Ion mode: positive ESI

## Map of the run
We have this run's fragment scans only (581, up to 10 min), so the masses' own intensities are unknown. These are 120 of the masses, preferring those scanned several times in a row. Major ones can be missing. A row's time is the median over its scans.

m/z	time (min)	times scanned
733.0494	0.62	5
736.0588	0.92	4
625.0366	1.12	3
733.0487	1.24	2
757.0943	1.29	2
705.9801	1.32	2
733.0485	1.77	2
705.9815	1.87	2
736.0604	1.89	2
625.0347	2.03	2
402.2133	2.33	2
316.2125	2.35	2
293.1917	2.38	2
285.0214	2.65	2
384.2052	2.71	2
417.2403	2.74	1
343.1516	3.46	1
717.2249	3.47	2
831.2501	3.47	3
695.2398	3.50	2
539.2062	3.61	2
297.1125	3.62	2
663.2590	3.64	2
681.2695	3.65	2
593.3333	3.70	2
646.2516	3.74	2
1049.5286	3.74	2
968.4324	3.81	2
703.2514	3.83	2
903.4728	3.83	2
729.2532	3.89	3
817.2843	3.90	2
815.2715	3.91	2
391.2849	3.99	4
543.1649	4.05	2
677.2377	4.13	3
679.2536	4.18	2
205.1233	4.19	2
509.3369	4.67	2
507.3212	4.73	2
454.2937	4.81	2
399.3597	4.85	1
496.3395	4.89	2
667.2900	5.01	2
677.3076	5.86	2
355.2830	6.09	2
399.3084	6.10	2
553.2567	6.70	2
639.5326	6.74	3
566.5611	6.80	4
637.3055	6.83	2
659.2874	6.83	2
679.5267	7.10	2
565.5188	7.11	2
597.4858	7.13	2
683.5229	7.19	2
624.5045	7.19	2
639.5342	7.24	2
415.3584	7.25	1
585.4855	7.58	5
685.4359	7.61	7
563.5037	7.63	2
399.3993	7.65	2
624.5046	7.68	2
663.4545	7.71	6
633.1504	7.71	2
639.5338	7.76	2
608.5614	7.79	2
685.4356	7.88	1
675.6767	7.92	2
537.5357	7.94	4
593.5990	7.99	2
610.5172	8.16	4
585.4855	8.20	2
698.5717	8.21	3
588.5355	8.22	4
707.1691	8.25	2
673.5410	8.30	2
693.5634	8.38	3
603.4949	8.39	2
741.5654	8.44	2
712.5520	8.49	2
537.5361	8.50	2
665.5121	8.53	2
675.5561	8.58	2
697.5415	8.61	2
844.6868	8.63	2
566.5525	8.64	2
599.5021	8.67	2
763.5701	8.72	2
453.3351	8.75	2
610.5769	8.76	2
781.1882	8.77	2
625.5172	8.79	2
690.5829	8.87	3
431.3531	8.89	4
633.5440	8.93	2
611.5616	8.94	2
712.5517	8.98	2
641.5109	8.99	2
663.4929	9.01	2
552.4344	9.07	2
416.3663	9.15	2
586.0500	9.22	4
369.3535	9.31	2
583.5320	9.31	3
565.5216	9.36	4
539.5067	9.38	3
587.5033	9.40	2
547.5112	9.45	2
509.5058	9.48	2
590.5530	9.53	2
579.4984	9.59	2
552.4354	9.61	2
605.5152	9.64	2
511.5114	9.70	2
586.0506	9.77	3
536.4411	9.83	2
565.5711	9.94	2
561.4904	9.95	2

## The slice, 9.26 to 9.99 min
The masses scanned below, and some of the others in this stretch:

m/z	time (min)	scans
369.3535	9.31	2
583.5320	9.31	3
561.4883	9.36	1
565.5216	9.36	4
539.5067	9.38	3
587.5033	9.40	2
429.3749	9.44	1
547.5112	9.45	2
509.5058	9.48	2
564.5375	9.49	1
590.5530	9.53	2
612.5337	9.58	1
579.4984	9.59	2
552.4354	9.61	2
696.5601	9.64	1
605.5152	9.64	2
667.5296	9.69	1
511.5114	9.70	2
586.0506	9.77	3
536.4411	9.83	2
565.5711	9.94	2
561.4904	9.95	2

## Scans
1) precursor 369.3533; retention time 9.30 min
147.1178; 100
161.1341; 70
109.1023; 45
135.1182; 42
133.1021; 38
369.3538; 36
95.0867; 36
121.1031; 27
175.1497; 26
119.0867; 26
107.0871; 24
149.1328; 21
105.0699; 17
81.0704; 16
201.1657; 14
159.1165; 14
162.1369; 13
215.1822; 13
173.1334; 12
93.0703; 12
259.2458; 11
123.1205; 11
[M+H-H2O]+ of C27H46O; best candidate, uncertain: Cholesterol, CC(C)CCCC(C)C1CCC2C3CC=C4CC(O)CCC4(C)C3CCC12C.
Annotated peaks:
- 81.0704 C6H9+
- 93.0703 C7H9+
- 95.0867 C7H11+
- 105.0699 C8H9+
- 109.1023 C8H13+
- 119.0867 C9H11+
- 133.1021 C10H13+
- 135.1182 C10H15+
- 147.1178 C11H15+
- 149.1328 C11H17+
- 161.1341 C12H17+
- 173.1334 C13H17+
- 175.1497 C13H19+
- 201.1657 C15H21+
- 369.3538 C27H45+ precursor
Ranked candidates for C27H46O [M+H-H2O]+:
- 0.59 Cholesterol, CC(C)CCCC(C)C1CCC2C3CC=C4CC(O)CCC4(C)C3CCC12C
- 0.41 other

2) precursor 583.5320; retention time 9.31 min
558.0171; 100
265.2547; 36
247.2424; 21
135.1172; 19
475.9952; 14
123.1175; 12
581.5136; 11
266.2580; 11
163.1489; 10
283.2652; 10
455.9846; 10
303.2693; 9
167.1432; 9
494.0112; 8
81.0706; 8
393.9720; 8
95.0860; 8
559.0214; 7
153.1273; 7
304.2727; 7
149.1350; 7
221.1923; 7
Composition C36H71O5+; not identified further. A better scan would help confirm this.

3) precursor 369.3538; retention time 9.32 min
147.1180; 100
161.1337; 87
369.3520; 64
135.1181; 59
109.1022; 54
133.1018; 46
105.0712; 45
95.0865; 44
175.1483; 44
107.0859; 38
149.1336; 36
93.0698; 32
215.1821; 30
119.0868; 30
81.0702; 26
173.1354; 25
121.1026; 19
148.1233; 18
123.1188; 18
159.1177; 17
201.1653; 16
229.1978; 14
Composition C27H45+; not identified further.
Annotated peaks:
- 81.0702 C6H9+
- 93.0698 C7H9+
- 95.0865 C7H11+
- 105.0712 C8H9+
- 107.0859 C8H11+
- 109.1022 C8H13+
- 119.0868 C9H11+
- 121.1026 C9H13+
- 133.1018 C10H13+
- 135.1181 C10H15+
- 147.1180 C11H15+
- 149.1336 C11H17+
- 159.1177 C12H15+
- 161.1337 C12H17+
- 175.1483 C13H19+
- 201.1653 C15H21+
- 369.3520 C27H45+ precursor

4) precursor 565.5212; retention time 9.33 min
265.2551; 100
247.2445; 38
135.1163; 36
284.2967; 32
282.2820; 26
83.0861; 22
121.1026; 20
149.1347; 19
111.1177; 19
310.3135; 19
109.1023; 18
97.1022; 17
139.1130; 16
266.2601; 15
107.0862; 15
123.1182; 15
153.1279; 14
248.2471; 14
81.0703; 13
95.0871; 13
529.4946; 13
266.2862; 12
Composition C36H69O4+; not identified further. A better scan would help confirm this.
Annotated peaks:
- 81.0703 C6H9+
- 83.0861 C6H11+
- 97.1022 C7H13+
- 107.0862 C8H11+
- 109.1023 C8H13+
- 111.1177 C8H15+
- 121.1026 C9H13+
- 123.1182 C9H15+
- 139.1130 C9H15O+
- 153.1279 C10H17O+
- 265.2551 C18H33O+

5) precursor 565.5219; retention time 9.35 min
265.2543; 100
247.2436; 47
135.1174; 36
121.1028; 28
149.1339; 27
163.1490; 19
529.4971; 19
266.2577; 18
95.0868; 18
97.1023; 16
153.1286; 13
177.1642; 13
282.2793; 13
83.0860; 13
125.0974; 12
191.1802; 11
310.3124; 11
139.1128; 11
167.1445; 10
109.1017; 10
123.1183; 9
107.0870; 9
Composition C36H69O4+; not identified further. Class: Fatty Acyls.
Annotated peaks:
- 83.0860 C6H11+
- 95.0868 C7H11+
- 97.1023 C7H13+
- 107.0870 C8H11+
- 109.1017 C8H13+
- 123.1183 C9H15+
- 125.0974 C8H13O+
- 135.1174 C10H15+
- 139.1128 C9H15O+
- 149.1339 C11H17+
- 153.1286 C10H17O+
- 163.1490 C12H19+
- 167.1445 C11H19O+
- 177.1642 C13H21+
- 191.1802 C14H23+
- 247.2436 C18H31+
- 265.2543 C18H33O+

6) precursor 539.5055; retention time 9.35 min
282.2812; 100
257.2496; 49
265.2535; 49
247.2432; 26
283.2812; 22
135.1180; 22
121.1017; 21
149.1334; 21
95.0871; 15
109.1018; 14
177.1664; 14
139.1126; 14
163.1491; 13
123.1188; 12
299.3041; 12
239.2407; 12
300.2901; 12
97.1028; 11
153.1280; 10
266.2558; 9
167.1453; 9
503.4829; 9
Composition C34H67O4+; not identified further.
Annotated peaks:
- 109.1018 C8H13+
- 121.1017 C9H13+
- 135.1180 C10H15+
- 139.1126 C9H15O+
- 149.1334 C11H17+
- 153.1280 C10H17O+
- 163.1491 C12H19+
- 247.2432 C18H31+
- 257.2496 C16H33O2+
- 265.2535 C18H33O+
- 503.4829 C34H63O2+

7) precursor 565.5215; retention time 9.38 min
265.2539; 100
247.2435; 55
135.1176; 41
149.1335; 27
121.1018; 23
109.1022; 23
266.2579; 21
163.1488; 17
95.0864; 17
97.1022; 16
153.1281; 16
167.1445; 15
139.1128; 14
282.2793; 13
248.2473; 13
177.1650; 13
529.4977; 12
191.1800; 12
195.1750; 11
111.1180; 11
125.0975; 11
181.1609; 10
Composition C36H69O4+; not identified further.
Annotated peaks:
- 95.0864 C7H11+
- 97.1022 C7H13+
- 109.1022 C8H13+
- 111.1180 C8H15+
- 121.1018 C9H13+
- 125.0975 C8H13O+
- 135.1176 C10H15+
- 139.1128 C9H15O+
- 149.1335 C11H17+
- 153.1281 C10H17O+
- 163.1488 C12H19+
- 167.1445 C11H19O+
- 177.1650 C13H21+
- 191.1800 C14H23+
- 195.1750 C13H23O+
- 247.2435 C18H31+
- 265.2539 C18H33O+

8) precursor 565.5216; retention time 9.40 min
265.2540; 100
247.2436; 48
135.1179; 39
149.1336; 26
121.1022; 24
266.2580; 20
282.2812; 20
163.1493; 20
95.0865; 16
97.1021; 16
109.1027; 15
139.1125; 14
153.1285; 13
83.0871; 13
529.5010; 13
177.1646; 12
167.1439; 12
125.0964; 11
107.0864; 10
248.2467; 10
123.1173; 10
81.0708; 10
Composition C36H69O4+; not identified further.
Annotated peaks:
- 81.0708 C6H9+
- 95.0865 C7H11+
- 97.1021 C7H13+
- 107.0864 C8H11+
- 121.1022 C9H13+
- 123.1173 C9H15+
- 125.0964 C8H13O+
- 135.1179 C10H15+
- 139.1125 C9H15O+
- 149.1336 C11H17+
- 153.1285 C10H17O+
- 163.1493 C12H19+
- 167.1439 C11H19O+
- 177.1646 C13H21+
- 247.2436 C18H31+
- 265.2540 C18H33O+
- 529.5010 C36H65O2+

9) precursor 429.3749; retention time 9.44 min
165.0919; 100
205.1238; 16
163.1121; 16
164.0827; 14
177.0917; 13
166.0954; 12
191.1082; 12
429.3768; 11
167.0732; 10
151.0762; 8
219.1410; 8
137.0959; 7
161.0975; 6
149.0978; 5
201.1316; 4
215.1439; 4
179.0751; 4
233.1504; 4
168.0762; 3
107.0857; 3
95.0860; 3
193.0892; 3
Ion C29H49O2+, likely [M+H]+ of C29H48O2; structure open.
Annotated peaks:
- 137.0959 C9H13O+
- 151.0762 C9H11O2+
- 161.0975 C11H13O+
- 163.1121 C11H15O+
- 165.0919 C10H13O2+
- 177.0917 C11H13O2+
- 191.1082 C12H15O2+
- 205.1238 C13H17O2+
- 215.1439 C15H19O+
- 429.3768 C29H49O2+ precursor

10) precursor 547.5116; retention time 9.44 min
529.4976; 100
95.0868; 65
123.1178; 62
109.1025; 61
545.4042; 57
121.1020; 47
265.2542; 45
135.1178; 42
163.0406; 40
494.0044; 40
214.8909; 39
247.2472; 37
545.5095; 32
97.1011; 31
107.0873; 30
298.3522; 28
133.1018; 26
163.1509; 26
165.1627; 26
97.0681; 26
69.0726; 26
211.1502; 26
Best ion formula, uncertain: C36H67O3+. A better scan would help confirm this.

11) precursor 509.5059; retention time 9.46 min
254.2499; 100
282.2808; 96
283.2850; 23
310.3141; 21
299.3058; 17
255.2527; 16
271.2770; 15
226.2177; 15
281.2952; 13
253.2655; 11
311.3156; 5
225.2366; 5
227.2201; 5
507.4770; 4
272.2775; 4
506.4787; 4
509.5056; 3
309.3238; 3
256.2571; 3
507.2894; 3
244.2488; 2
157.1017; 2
Tentatively N-[2-(tetradecanoylamino)ethyl]hexadecanamide, CCCCCCCCCCCCCCCC(=O)NCCNC(=O)CCCCCCCCCCCCC or a related isomer (C32H64N2O2, [M+H]+).
Annotated peaks:
- 226.2177 C14H28NO+
- 253.2655 C16H33N2+
- 254.2499 C16H32NO+
- 281.2952 C18H37N2+
- 282.2808 C18H36NO+
- 299.3058 C18H39N2O+
- 509.5056 C32H65N2O2+ precursor

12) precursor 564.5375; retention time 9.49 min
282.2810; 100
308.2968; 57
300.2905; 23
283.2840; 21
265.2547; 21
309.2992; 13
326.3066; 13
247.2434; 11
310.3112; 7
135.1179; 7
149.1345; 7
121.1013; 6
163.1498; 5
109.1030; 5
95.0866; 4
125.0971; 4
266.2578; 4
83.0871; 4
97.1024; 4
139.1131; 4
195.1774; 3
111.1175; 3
Best ion formula, uncertain: C36H70NO3+.
Annotated peaks:
- 95.0866 C7H11+
- 121.1013 C9H13+
- 125.0971 C8H13O+
- 135.1179 C10H15+
- 163.1498 C12H19+
- 247.2434 C18H31+
- 265.2547 C18H33O+
- 282.2810 C18H36NO+
- 300.2905 C18H38NO2+
- 308.2968 C20H38NO+
- 310.3112 C20H40NO+
- 326.3066 C20H40NO2+
Ranked candidates for C36H69NO3 [M+H]+:
- 0.14 N-hexadecanoyl-N-(2-hydroxyethyl)octadec-9-enamide, CCCCCCCCC=CCCCCCCCC(=O)N(CCO)C(=O)CCCCCCCCCCCCCCC
- 0.03 CCCCCCCCC=CCCCCCCCC(=O)OCCNC(=O)CCCCCCCCCCCCCCC (in silico)
- 0.83 other

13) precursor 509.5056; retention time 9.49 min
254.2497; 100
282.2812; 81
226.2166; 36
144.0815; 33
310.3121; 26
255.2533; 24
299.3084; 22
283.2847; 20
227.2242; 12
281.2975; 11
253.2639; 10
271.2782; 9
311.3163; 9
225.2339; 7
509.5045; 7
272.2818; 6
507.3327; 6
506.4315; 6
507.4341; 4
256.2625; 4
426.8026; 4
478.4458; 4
Ion C32H65N2O2+, likely [M+H]+ of C32H64N2O2; structure open.
Annotated peaks:
- 225.2339 C14H29N2+
- 226.2166 C14H28NO+
- 253.2639 C16H33N2+
- 254.2497 C16H32NO+
- 281.2975 C18H37N2+
- 282.2812 C18H36NO+
- 299.3084 C18H39N2O+
- 310.3121 C20H40NO+
- 509.5045 C32H65N2O2+ precursor
Ranked candidates for C32H64N2O2 [M+H]+:
- 0.50 N-[2-(tetradecanoylamino)ethyl]hexadecanamide, CCCCCCCCCCCCCCCC(=O)NCCNC(=O)CCCCCCCCCCCCC
- 0.50 other

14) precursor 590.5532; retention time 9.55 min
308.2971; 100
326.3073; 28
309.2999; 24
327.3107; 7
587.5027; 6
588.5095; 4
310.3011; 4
Tentatively 2-[(9Z)-octadecenoylamino]ethyl (9Z)-octadecenoate, CCCCCCCCC=CCCCCCCCC(=O)NCCOC(=O)CCCCCCCC=CCCCCCCCC or a related isomer (C38H71NO3, [M+H]+). Class: Fatty Acyls.
Annotated peaks:
- 308.2971 C20H38NO+
- 326.3073 C20H40NO2+

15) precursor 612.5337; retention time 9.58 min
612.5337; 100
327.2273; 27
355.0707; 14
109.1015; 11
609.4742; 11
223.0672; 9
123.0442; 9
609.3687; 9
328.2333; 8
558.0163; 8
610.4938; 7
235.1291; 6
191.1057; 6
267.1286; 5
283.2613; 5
Elutes with scan 14, and together they fit one molecule, C38H71NO3, as [M+H]+ there and [M+Na]+ here. So this ion is probably C38H71NNaO3+.

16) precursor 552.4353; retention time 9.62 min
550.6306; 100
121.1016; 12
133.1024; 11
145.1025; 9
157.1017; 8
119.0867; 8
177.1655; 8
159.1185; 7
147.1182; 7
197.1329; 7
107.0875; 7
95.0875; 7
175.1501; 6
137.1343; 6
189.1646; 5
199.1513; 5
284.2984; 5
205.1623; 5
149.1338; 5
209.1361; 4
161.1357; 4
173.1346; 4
Small ions: 157.1017 C12H13+, 147.1182 C11H15+, 145.1025 C11H13+, 133.1024 C10H13+, 121.1016 C9H13+, 119.0867 C9H11+. Formula: undetermined. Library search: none.

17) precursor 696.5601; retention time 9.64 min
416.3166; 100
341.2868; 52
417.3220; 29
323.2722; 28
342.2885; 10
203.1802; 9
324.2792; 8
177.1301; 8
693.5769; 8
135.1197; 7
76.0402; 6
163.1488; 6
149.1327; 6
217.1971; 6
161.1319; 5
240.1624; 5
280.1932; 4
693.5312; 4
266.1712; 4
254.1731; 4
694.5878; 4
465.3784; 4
Composition C44H74NO5+; not identified further. A better scan would help confirm this.
Annotated peaks:
- 76.0402 C2H6NO2+
- 149.1327 C11H17+
- 163.1488 C12H19+
- 203.1802 C15H23+
- 217.1971 C16H25+
- 280.1932 C16H26NO3+
- 341.2868 C24H37O+
- 416.3166 C26H42NO3+
Ranked candidates for C44H73NO5 [M+H]+:
- 0.30 CCCCCC=CCC=CCCCCCCCC(=O)OC1CCC2(C)C(CCC3C2CCC2(C)C(C(C)CCC(=O)NCC(=O)O)CCC32)C1
- 0.70 other

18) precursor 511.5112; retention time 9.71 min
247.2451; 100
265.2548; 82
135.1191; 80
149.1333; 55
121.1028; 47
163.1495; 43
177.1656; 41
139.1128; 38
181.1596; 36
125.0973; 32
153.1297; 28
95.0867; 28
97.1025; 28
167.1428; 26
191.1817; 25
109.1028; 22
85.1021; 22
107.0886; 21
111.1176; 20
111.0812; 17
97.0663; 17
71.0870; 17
Small ions: 163.1495 C12H19+, 149.1333 C11H17+, 139.1128 C9H15O+, 125.0973 C8H13O+, 111.1176 C8H15+, 111.0812 C7H11O+, 95.0867 C7H11+, 85.1021 C6H13+. Formula: undetermined. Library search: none.

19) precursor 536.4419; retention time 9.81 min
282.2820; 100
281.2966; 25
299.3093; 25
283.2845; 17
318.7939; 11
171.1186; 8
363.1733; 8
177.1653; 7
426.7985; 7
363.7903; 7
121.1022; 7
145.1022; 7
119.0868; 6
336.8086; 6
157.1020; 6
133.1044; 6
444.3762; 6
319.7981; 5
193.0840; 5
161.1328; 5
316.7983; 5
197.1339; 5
Small ions: 161.1328 C12H17+, 157.1020 C12H13+, 145.1022 C11H13+, 121.1022 C9H13+, 119.0868 C9H11+. Formula: undetermined. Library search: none.

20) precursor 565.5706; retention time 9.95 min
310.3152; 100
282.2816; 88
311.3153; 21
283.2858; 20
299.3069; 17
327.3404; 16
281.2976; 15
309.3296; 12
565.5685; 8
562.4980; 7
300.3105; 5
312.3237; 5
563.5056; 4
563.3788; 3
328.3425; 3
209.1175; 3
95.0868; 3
Best ion formula, uncertain: C36H73N2O2+. This spectrum alone may not be enough to confirm it.

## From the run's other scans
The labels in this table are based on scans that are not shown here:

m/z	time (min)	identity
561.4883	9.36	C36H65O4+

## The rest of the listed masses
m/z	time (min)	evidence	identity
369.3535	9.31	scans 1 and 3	tentatively Cholesterol, C27H46O [M+H-H2O]+
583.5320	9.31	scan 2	probably C36H71O5+
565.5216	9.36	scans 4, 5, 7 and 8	probably C36H69O4+
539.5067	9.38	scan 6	C34H67O4+
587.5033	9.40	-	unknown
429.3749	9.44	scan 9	probably C29H48O2 [M+H]+
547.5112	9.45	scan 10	tentatively C36H67O3+
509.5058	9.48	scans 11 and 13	tentatively N-[2-(tetradecanoylamino)ethyl]hexadecanamide or an isomer, C32H64N2O2 [M+H]+, usually a lab contaminant
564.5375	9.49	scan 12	tentatively C36H70NO3+
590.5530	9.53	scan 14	tentatively 2-[(9Z)-octadecenoylamino]ethyl (9Z)-octadecenoate or an isomer, C38H71NO3 [M+H]+
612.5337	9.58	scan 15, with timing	probably [M+Na]+ of the molecule that gives 590.5530 (C38H71NO3)
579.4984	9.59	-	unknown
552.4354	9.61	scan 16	unknown
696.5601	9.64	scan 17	probably C44H74NO5+
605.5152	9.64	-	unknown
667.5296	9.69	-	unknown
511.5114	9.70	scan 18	unknown
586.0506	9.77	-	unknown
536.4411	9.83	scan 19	unknown
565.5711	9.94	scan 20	tentatively C36H73N2O2+
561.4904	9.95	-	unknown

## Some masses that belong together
- At 9.53 min, 2 masses probably come from one molecule, tentatively 2-[(9Z)-octadecenoylamino]ethyl (9Z)-octadecenoate or an isomer (C38H71NO3): 590.5530 [M+H]+ and 612.5337 [M+Na]+.